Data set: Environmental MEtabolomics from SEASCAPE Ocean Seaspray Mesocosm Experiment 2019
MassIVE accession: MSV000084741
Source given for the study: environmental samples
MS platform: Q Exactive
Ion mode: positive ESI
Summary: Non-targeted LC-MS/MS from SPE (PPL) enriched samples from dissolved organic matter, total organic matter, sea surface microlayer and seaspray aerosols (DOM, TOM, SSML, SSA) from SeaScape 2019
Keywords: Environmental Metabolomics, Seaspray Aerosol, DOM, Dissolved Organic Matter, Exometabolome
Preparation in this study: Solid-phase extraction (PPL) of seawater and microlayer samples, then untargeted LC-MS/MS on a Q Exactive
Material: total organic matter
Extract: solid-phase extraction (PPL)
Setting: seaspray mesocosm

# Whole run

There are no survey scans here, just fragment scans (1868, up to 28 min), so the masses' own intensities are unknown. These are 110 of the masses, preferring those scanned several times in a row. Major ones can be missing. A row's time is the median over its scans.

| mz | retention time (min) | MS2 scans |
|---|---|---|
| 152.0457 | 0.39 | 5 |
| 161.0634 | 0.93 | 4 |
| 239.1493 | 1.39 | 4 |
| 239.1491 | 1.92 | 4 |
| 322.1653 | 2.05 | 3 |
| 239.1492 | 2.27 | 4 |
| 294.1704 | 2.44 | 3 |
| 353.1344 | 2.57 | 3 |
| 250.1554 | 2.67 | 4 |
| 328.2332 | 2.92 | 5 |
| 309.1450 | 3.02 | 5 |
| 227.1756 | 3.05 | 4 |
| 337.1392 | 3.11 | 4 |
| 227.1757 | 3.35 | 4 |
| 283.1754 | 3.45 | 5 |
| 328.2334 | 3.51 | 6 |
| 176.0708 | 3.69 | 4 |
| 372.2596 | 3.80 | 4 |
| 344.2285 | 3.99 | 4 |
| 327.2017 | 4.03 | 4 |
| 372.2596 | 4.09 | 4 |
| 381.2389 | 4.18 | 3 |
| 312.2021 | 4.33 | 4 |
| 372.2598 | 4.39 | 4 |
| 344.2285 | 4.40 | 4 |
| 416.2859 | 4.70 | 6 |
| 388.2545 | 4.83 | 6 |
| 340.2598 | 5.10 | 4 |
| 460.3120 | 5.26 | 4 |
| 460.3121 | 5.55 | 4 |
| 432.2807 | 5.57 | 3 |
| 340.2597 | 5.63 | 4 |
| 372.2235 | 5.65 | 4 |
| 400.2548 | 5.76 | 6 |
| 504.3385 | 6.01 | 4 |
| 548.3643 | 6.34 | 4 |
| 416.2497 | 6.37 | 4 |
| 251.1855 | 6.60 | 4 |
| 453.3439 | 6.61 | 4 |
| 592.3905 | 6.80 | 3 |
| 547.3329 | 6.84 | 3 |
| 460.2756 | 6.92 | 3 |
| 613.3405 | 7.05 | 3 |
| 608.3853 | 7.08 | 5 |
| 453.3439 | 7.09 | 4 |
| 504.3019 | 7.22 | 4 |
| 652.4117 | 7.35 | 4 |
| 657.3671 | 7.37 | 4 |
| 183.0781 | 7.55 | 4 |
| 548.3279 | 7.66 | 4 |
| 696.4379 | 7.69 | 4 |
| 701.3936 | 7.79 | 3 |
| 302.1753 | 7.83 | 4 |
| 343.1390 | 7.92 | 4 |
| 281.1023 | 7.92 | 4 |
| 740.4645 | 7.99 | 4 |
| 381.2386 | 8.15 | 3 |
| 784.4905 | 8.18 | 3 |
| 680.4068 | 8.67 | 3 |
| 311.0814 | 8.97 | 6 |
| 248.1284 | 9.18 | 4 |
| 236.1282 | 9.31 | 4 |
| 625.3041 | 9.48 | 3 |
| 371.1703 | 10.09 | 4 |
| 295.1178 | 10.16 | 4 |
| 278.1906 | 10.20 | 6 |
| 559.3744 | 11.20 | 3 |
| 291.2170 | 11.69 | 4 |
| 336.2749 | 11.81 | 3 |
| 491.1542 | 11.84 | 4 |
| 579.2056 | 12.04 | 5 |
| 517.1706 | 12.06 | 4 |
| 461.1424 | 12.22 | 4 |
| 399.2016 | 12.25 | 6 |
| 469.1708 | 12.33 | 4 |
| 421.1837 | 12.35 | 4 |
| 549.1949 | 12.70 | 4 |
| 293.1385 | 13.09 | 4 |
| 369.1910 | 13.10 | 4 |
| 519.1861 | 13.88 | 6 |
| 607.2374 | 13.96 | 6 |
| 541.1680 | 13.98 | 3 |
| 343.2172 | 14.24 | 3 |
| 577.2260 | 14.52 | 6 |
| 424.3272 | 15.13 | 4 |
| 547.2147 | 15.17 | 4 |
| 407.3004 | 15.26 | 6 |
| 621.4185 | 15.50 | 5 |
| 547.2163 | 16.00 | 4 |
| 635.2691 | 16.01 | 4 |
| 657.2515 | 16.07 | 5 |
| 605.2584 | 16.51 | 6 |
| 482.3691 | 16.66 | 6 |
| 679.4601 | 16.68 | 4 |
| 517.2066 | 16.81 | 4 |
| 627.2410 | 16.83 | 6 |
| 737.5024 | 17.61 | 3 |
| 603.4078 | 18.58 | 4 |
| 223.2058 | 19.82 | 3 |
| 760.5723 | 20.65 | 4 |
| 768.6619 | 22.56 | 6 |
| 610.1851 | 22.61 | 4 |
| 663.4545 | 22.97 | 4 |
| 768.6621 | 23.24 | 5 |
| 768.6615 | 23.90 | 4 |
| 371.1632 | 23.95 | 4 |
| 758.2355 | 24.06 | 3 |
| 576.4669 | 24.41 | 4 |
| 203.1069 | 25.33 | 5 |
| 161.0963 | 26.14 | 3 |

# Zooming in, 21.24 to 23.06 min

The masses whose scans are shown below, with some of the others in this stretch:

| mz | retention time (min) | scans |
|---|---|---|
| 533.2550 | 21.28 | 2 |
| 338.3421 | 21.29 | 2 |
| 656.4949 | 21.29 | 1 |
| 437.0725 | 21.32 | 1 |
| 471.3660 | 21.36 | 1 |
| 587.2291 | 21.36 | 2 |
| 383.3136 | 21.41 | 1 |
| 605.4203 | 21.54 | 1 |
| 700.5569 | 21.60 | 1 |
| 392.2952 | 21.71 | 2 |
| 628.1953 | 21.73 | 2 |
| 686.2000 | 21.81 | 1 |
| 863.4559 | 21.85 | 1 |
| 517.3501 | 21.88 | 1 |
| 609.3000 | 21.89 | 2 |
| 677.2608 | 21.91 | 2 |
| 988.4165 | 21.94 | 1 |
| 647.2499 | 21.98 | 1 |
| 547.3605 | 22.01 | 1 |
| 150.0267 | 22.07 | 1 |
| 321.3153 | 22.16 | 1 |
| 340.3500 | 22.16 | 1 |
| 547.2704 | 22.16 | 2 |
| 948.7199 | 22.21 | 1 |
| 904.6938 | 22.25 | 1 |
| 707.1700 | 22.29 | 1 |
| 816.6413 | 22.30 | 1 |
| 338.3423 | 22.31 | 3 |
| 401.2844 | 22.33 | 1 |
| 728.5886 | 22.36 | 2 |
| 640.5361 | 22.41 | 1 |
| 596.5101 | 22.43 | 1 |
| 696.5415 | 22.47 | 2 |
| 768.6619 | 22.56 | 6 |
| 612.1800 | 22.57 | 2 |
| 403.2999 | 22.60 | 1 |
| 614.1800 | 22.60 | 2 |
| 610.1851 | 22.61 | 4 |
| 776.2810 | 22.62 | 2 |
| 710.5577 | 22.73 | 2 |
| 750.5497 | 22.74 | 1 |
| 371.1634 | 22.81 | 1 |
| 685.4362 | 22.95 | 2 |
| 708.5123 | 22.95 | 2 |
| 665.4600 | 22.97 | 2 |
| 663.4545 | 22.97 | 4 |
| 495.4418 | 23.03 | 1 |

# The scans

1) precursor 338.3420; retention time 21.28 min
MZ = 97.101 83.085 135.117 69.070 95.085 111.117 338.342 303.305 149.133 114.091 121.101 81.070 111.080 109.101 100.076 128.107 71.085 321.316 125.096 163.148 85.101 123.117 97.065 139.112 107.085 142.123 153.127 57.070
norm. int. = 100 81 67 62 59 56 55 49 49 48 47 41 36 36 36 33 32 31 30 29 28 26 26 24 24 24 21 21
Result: [M+H]+ of FA 22:1 amide, C22H43NO; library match, given at the level the spectrum supports. Class: fatty acid amide.
Peak formulas, by exact mass:
- m/z 57.070 C4H9+
- m/z 69.070 C5H9+
- m/z 71.085 C5H11+
- m/z 81.070 C6H9+
- m/z 83.085 C6H11+
- m/z 85.101 C6H13+
- m/z 95.085 C7H11+
- m/z 97.065 C6H9O+
- m/z 97.101 C7H13+
- m/z 100.076 C5H10NO+
- m/z 107.085 C8H11+
- m/z 109.101 C8H13+
- m/z 111.080 C7H11O+
- m/z 111.117 C8H15+
- m/z 114.091 C6H12NO+
- m/z 121.101 C9H13+
- m/z 123.117 C9H15+
- m/z 125.096 C8H13O+
- m/z 128.107 C7H14NO+
- m/z 135.117 C10H15+
- m/z 139.112 C9H15O+
- m/z 142.123 C8H16NO+
- m/z 149.133 C11H17+
- m/z 153.127 C10H17O+
- m/z 163.148 C12H19+
- m/z 303.305 C22H39+ loss of H2O + NH3
- m/z 321.316 C22H41O+ loss of NH3
- m/z 338.342 precursor

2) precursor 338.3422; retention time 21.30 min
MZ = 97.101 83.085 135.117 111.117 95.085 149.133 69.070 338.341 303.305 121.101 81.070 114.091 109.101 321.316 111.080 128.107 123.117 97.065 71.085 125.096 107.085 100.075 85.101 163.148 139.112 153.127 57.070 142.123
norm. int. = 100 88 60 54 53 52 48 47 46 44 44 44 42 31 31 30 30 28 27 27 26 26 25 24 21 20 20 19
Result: Lipid FA 22:1 amide (C22H43NO, [M+H]+), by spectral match. The chain is known only by its carbons and double bonds.
Peak formulas, by exact mass:
- m/z 57.070 C4H9+
- m/z 69.070 C5H9+
- m/z 71.085 C5H11+
- m/z 81.070 C6H9+
- m/z 83.085 C6H11+
- m/z 85.101 C6H13+
- m/z 95.085 C7H11+
- m/z 97.065 C6H9O+
- m/z 97.101 C7H13+
- m/z 100.075 C5H10NO+
- m/z 107.085 C8H11+
- m/z 109.101 C8H13+
- m/z 111.080 C7H11O+
- m/z 111.117 C8H15+
- m/z 114.091 C6H12NO+
- m/z 121.101 C9H13+
- m/z 123.117 C9H15+
- m/z 125.096 C8H13O+
- m/z 128.107 C7H14NO+
- m/z 135.117 C10H15+
- m/z 139.112 C9H15O+
- m/z 142.123 C8H16NO+
- m/z 149.133 C11H17+
- m/z 153.127 C10H17O+
- m/z 163.148 C12H19+
- m/z 303.305 C22H39+ loss of H2O + NH3
- m/z 321.316 C22H41O+ loss of NH3
- m/z 338.341 precursor

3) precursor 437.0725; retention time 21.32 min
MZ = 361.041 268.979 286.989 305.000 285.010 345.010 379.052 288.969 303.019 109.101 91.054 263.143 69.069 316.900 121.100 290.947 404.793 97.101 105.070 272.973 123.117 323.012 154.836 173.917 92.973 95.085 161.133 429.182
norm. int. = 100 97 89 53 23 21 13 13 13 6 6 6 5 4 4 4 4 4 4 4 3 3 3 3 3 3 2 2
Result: Low-mass fragments fit 109.101 C8H13+, 91.054 C7H7+.

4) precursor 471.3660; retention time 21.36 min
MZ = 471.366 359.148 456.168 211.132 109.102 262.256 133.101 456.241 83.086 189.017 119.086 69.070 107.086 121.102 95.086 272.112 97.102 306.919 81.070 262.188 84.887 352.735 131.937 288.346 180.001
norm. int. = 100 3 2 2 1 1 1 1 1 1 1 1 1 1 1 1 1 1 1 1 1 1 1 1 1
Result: Low-mass fragments fit 133.101 C10H13+, 121.102 C9H13+, 119.086 C9H11+, 109.102 C8H13+, 107.086 C8H11+, 97.102 C7H13+, 95.086 C7H11+, 83.086 C6H11+, 81.070 C6H9+, 69.070 C5H9+.

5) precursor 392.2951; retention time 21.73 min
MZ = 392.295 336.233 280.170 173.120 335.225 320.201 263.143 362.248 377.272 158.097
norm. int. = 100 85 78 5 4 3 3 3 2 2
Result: Ion C27H38NO+, likely [M+H]+ of C27H37NO; structure open.
Peak formulas, by exact mass:
- m/z 280.170 C19H22NO+
- m/z 336.233 C23H30NO+ loss of C4H8
- m/z 392.295 precursor

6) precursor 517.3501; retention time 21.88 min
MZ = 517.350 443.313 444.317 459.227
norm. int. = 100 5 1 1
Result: Best ion formula, uncertain: C29H50NaO6+.
Peak formulas, by exact mass:
- m/z 443.313 C26H44NaO4+ loss of C3H6O2
- m/z 517.350 precursor

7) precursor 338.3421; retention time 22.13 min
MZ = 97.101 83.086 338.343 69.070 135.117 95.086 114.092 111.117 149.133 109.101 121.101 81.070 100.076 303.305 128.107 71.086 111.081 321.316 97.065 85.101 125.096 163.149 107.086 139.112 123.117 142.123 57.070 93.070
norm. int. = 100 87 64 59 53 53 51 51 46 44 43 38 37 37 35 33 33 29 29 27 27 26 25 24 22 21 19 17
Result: [M+H]+ of FA 22:1 amide, C22H43NO; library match, given at the level the spectrum supports.
Peak formulas, by exact mass:
- m/z 57.070 C4H9+
- m/z 69.070 C5H9+
- m/z 71.086 C5H11+
- m/z 81.070 C6H9+
- m/z 83.086 C6H11+
- m/z 85.101 C6H13+
- m/z 93.070 C7H9+
- m/z 95.086 C7H11+
- m/z 97.065 C6H9O+
- m/z 97.101 C7H13+
- m/z 100.076 C5H10NO+
- m/z 107.086 C8H11+
- m/z 109.101 C8H13+
- m/z 111.081 C7H11O+
- m/z 111.117 C8H15+
- m/z 114.092 C6H12NO+
- m/z 121.101 C9H13+
- m/z 123.117 C9H15+
- m/z 125.096 C8H13O+
- m/z 128.107 C7H14NO+
- m/z 135.117 C10H15+
- m/z 139.112 C9H15O+
- m/z 142.123 C8H16NO+
- m/z 149.133 C11H17+
- m/z 163.149 C12H19+
- m/z 303.305 C22H39+ loss of H2O + NH3
- m/z 321.316 C22H41O+ loss of NH3
- m/z 338.343 precursor

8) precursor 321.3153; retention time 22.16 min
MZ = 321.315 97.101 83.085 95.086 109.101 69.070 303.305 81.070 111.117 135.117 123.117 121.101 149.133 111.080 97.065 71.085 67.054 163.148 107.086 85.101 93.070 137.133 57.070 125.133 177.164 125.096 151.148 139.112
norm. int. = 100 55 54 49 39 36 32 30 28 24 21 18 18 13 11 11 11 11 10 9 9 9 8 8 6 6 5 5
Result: Ion formula C22H41O+; adduct and structure open.
Peak formulas, by exact mass:
- m/z 57.070 C4H9+
- m/z 67.054 C5H7+
- m/z 69.070 C5H9+
- m/z 71.085 C5H11+
- m/z 81.070 C6H9+
- m/z 83.085 C6H11+
- m/z 85.101 C6H13+
- m/z 93.070 C7H9+
- m/z 95.086 C7H11+
- m/z 97.065 C6H9O+
- m/z 97.101 C7H13+
- m/z 107.086 C8H11+
- m/z 109.101 C8H13+
- m/z 111.080 C7H11O+
- m/z 111.117 C8H15+
- m/z 121.101 C9H13+
- m/z 123.117 C9H15+
- m/z 125.096 C8H13O+
- m/z 125.133 C9H17+
- m/z 135.117 C10H15+
- m/z 137.133 C10H17+
- m/z 139.112 C9H15O+
- m/z 149.133 C11H17+
- m/z 151.148 C11H19+
- m/z 163.148 C12H19+
- m/z 177.164 C13H21+
- m/z 303.305 C22H39+ loss of H2O
- m/z 321.315 precursor

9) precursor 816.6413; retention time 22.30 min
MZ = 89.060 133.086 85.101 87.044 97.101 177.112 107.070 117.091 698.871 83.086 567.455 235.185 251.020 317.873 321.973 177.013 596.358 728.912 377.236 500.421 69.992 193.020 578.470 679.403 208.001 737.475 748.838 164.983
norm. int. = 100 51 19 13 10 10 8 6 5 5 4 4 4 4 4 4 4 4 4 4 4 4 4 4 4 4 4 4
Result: Ion C42H90NO13+, likely [M+NH4]+ of C42H86O13; structure open.
Peak formulas, by exact mass:
- m/z 83.086 C6H11+
- m/z 85.101 C6H13+
- m/z 87.044 C4H7O2+
- m/z 89.060 C4H9O2+
- m/z 97.101 C7H13+
- m/z 107.070 C4H11O3+
- m/z 117.091 C6H13O2+
- m/z 133.086 C6H13O3+
- m/z 177.112 C8H17O4+
Possible structures for C42H86O13 [M+NH4]+ (probability):
- CCCCCCCCCCCCCCCCCCOCCOCCOCCOCCOCCOCCOCCOCCOCCOCCOCCOCCO 0.48
- CCCCCCCCC(CCCCCCCC)COCCOCCOCCOCCOCCOCCOCCOCCOCCOCCOCCOCCO 0.03
- something else 0.49

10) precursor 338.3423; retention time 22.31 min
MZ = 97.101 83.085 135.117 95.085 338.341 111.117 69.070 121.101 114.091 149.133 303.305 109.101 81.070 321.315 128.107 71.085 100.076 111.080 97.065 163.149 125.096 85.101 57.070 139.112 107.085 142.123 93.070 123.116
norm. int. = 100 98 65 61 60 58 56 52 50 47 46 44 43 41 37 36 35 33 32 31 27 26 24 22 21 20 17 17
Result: C22H43NO, seen as [M+H]+: FA 22:1 amide.
Peak formulas, by exact mass:
- m/z 57.070 C4H9+
- m/z 69.070 C5H9+
- m/z 71.085 C5H11+
- m/z 81.070 C6H9+
- m/z 83.085 C6H11+
- m/z 85.101 C6H13+
- m/z 93.070 C7H9+
- m/z 95.085 C7H11+
- m/z 97.065 C6H9O+
- m/z 97.101 C7H13+
- m/z 100.076 C5H10NO+
- m/z 107.085 C8H11+
- m/z 109.101 C8H13+
- m/z 111.080 C7H11O+
- m/z 111.117 C8H15+
- m/z 114.091 C6H12NO+
- m/z 121.101 C9H13+
- m/z 123.116 C9H15+
- m/z 125.096 C8H13O+
- m/z 128.107 C7H14NO+
- m/z 135.117 C10H15+
- m/z 139.112 C9H15O+
- m/z 142.123 C8H16NO+
- m/z 149.133 C11H17+
- m/z 163.149 C12H19+
- m/z 303.305 C22H39+ loss of H2O + NH3
- m/z 321.315 C22H41O+ loss of NH3
- m/z 338.341 precursor

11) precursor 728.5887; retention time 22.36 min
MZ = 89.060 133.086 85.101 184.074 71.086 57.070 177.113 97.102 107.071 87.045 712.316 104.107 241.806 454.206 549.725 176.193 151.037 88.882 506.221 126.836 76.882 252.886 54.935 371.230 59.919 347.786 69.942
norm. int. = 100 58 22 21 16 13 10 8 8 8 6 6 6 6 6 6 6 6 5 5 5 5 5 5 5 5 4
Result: Ion C38H82NO11+, likely [M+NH4]+ of C38H78O11; structure open. Class: Organooxygen compounds.
Peak formulas, by exact mass:
- m/z 57.070 C4H9+
- m/z 71.086 C5H11+
- m/z 85.101 C6H13+
- m/z 87.045 C4H7O2+
- m/z 97.102 C7H13+
- m/z 107.071 C4H11O3+
Possible structures for C38H78O11 [M+NH4]+ (probability):
- CCCCCCCCCCCCCCCCCCOCCOCCOCCOCCOCCOCCOCCOCCOCCOCCO 0.52
- something else 0.48

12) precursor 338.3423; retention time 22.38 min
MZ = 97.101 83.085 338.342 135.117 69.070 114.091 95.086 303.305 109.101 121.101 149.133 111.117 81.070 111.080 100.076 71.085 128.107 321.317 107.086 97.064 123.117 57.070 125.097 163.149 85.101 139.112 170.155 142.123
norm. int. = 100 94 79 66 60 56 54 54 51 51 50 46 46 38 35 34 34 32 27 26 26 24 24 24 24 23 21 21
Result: C22H43NO, seen as [M+H]+: FA 22:1 amide. Belongs to fatty acid amide.
Peak formulas, by exact mass:
- m/z 57.070 C4H9+
- m/z 69.070 C5H9+
- m/z 71.085 C5H11+
- m/z 81.070 C6H9+
- m/z 83.085 C6H11+
- m/z 85.101 C6H13+
- m/z 95.086 C7H11+
- m/z 97.064 C6H9O+
- m/z 97.101 C7H13+
- m/z 100.076 C5H10NO+
- m/z 107.086 C8H11+
- m/z 109.101 C8H13+
- m/z 111.080 C7H11O+
- m/z 111.117 C8H15+
- m/z 114.091 C6H12NO+
- m/z 121.101 C9H13+
- m/z 123.117 C9H15+
- m/z 125.097 C8H13O+
- m/z 128.107 C7H14NO+
- m/z 135.117 C10H15+
- m/z 139.112 C9H15O+
- m/z 142.123 C8H16NO+
- m/z 149.133 C11H17+
- m/z 163.149 C12H19+
- m/z 170.155 C10H20NO+
- m/z 303.305 C22H39+ loss of H2O + NH3
- m/z 338.342 precursor

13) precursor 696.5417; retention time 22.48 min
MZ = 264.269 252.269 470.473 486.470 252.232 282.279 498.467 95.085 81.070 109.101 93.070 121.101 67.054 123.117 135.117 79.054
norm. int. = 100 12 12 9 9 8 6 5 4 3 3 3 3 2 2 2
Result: Level 3: HexCer 18:1;O2/16:2 | C40H73NO8 | [M+H]+. Double-bond positions are not determined.
Peak formulas, by exact mass:
- m/z 81.070 C6H9+
- m/z 95.085 C7H11+
- m/z 252.232 C16H30NO+
- m/z 252.269 C17H34N+
- m/z 264.269 C18H34N+
- m/z 282.279 C18H36NO+
- m/z 470.473 C33H60N+
- m/z 498.467 C34H60NO+

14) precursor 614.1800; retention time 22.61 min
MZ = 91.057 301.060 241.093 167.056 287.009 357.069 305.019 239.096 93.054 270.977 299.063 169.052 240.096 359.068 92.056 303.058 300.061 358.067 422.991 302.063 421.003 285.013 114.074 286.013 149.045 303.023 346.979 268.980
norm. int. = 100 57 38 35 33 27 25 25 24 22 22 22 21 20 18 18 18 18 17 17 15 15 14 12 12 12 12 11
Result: Low-mass fragments fit 167.056 C6H7N4O2+.

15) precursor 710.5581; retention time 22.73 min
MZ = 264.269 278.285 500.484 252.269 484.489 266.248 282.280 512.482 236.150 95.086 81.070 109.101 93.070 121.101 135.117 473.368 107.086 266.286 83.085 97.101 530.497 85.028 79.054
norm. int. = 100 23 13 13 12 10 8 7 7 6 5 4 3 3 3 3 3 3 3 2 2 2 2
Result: hexosylceramide; HexCer 18:1;O2/17:2; C41H75NO8; [M+H]+.
Peak formulas, by exact mass:
- m/z 81.070 C6H9+
- m/z 95.086 C7H11+
- m/z 236.150 C10H22NO5+
- m/z 252.269 C17H34N+
- m/z 264.269 C18H34N+
- m/z 266.248 C17H32NO+
- m/z 278.285 C19H36N+
- m/z 282.280 C18H36NO+
- m/z 484.489 C34H62N+
- m/z 500.484 C34H62NO+
- m/z 512.482 C35H62NO+

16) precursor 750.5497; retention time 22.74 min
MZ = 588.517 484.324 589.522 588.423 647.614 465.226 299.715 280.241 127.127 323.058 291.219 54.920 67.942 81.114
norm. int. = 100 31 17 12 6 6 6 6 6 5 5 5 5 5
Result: Best ion formula, uncertain: C41H77NNaO9+. This scan alone may not settle the call.

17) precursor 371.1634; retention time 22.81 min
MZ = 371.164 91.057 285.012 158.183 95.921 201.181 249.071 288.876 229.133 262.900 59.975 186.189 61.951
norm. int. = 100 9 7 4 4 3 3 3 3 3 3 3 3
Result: Reads as siloxane background ion. This scan alone may not settle the call.

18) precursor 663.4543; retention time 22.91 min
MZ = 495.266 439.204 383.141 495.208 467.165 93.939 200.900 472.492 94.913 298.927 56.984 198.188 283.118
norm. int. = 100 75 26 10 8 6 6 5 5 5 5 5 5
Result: [M+H]+ of C42H63O4P, probably Tris(2,4-di-tert-butylphenyl)phosphate, CC(C)(C)c1ccc(OP(=O)(Oc2ccc(C(C)(C)C)cc2C(C)(C)C)Oc2ccc(C(C)(C)C)cc2C(C)(C)C)c(C(C)(C)C)c1. Class: Organic phosphoric acids and derivatives. This scan alone may not settle the call.
Peak formulas, by exact mass:
- m/z 383.141 C22H24O4P+
- m/z 439.204 C26H32O4P+
- m/z 495.266 C30H40O4P+
Possible structures for C42H63O4P [M+H]+ (probability):
- Tris(2,4-di-tert-butylphenyl)phosphate, CC(C)(C)c1ccc(OP(=O)(Oc2ccc(C(C)(C)C)cc2C(C)(C)C)Oc2ccc(C(C)(C)C)cc2C(C)(C)C)c(C(C)(C)C)c1 0.77
- tris(3,5-ditert-butylphenyl) phosphate, CC(C)(C)c1cc(OP(=O)(Oc2cc(C(C)(C)C)cc(C(C)(C)C)c2)Oc2cc(C(C)(C)C)cc(C(C)(C)C)c2)cc(C(C)(C)C)c1 0.03
- something else 0.20

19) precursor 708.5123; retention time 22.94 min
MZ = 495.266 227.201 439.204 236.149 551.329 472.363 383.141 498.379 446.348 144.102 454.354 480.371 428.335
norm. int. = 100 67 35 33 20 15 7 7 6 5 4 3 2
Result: Low-mass fragments fit 144.102 C7H14NO2+.

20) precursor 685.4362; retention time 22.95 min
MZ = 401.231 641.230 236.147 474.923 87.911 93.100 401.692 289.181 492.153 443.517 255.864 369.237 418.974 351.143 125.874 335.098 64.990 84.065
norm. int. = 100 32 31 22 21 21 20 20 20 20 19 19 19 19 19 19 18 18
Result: Appears at about the same time as scan 18, and together they fit one molecule, C42H63O4P, as [M+H]+ there and [M+Na]+ here. So this ion is probably C42H63NaO4P+.

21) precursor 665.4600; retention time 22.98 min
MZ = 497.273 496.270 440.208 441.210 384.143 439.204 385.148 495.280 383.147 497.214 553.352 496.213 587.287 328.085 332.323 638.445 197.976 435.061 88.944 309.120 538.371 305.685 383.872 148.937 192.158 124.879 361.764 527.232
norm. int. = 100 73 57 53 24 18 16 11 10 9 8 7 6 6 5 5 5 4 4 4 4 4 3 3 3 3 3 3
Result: Ion formula C42H64O4P+; adduct and structure open. The selected precursor is its M+2 isotope peak.

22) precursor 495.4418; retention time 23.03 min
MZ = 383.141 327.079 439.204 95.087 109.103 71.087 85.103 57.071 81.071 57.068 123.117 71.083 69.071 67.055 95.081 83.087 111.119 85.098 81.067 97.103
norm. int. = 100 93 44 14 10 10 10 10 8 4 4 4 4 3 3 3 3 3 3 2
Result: Best ion formula, uncertain: C31H59O4+. This scan alone may not settle the call. Much of the strong signal is not assigned to this ion.

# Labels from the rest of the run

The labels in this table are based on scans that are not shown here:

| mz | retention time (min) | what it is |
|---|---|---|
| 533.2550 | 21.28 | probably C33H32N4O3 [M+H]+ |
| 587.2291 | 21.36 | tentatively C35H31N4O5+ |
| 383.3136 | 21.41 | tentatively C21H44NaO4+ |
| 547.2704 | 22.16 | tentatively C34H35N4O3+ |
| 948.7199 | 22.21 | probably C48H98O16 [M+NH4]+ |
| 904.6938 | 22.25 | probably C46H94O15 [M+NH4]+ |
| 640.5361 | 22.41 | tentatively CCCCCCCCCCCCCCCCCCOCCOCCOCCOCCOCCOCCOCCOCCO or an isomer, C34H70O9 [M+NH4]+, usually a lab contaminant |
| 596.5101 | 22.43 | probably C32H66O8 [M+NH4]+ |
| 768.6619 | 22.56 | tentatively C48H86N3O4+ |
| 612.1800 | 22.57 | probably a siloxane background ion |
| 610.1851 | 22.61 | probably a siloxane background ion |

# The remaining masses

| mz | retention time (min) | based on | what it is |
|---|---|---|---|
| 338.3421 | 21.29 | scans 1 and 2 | putatively FA 22:1 amide, C22H43NO [M+H]+, usually a lab contaminant |
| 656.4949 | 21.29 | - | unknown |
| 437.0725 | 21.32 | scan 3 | unknown |
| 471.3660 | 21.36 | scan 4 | unknown |
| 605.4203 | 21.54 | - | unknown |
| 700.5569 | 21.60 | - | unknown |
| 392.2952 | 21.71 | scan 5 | probably C27H37NO [M+H]+ |
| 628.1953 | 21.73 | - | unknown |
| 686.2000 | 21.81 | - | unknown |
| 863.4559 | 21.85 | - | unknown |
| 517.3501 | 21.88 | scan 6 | tentatively C29H50NaO6+ |
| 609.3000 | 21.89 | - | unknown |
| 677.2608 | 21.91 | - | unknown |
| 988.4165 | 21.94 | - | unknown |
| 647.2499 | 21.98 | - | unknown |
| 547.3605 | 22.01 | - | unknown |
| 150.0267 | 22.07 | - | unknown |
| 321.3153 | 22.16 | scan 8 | C22H41O+ |
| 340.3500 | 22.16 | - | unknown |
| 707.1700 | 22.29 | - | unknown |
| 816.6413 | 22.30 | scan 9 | probably C42H86O13 [M+NH4]+ |
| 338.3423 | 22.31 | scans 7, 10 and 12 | putatively FA 22:1 amide, C22H43NO [M+H]+, usually a lab contaminant |
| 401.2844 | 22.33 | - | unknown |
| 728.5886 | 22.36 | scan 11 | probably C38H78O11 [M+NH4]+ |
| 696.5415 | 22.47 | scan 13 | HexCer 18:1;O2/16:2, C40H73NO8 [M+H]+ |
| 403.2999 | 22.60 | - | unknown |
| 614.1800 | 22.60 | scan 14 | unknown |
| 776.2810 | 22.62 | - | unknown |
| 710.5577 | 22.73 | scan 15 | HexCer 18:1;O2/17:2, C41H75NO8 [M+H]+ |
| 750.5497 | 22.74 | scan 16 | tentatively C41H77NNaO9+ |
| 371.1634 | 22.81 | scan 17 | probably a siloxane background ion |
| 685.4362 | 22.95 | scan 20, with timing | probably [M+Na]+ of the molecule that gives 663.4545 (likely Tris(2,4-di-tert-butylphenyl)phosphate), usually a lab contaminant |
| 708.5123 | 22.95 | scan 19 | unknown |
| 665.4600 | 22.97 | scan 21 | perhaps an isotope peak of C42H64O4P+ |
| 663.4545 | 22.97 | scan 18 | likely Tris(2,4-di-tert-butylphenyl)phosphate, C42H63O4P [M+H]+, usually a lab contaminant |
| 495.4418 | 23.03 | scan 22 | tentatively C31H59O4+ (the spectrum may be mixed) |

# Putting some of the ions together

- At 22.97 min, 2 masses probably come from one molecule, likely Tris(2,4-di-tert-butylphenyl)phosphate (C42H63O4P), usually a lab contaminant: 663.4545 [M+H]+ and 685.4362 [M+Na]+.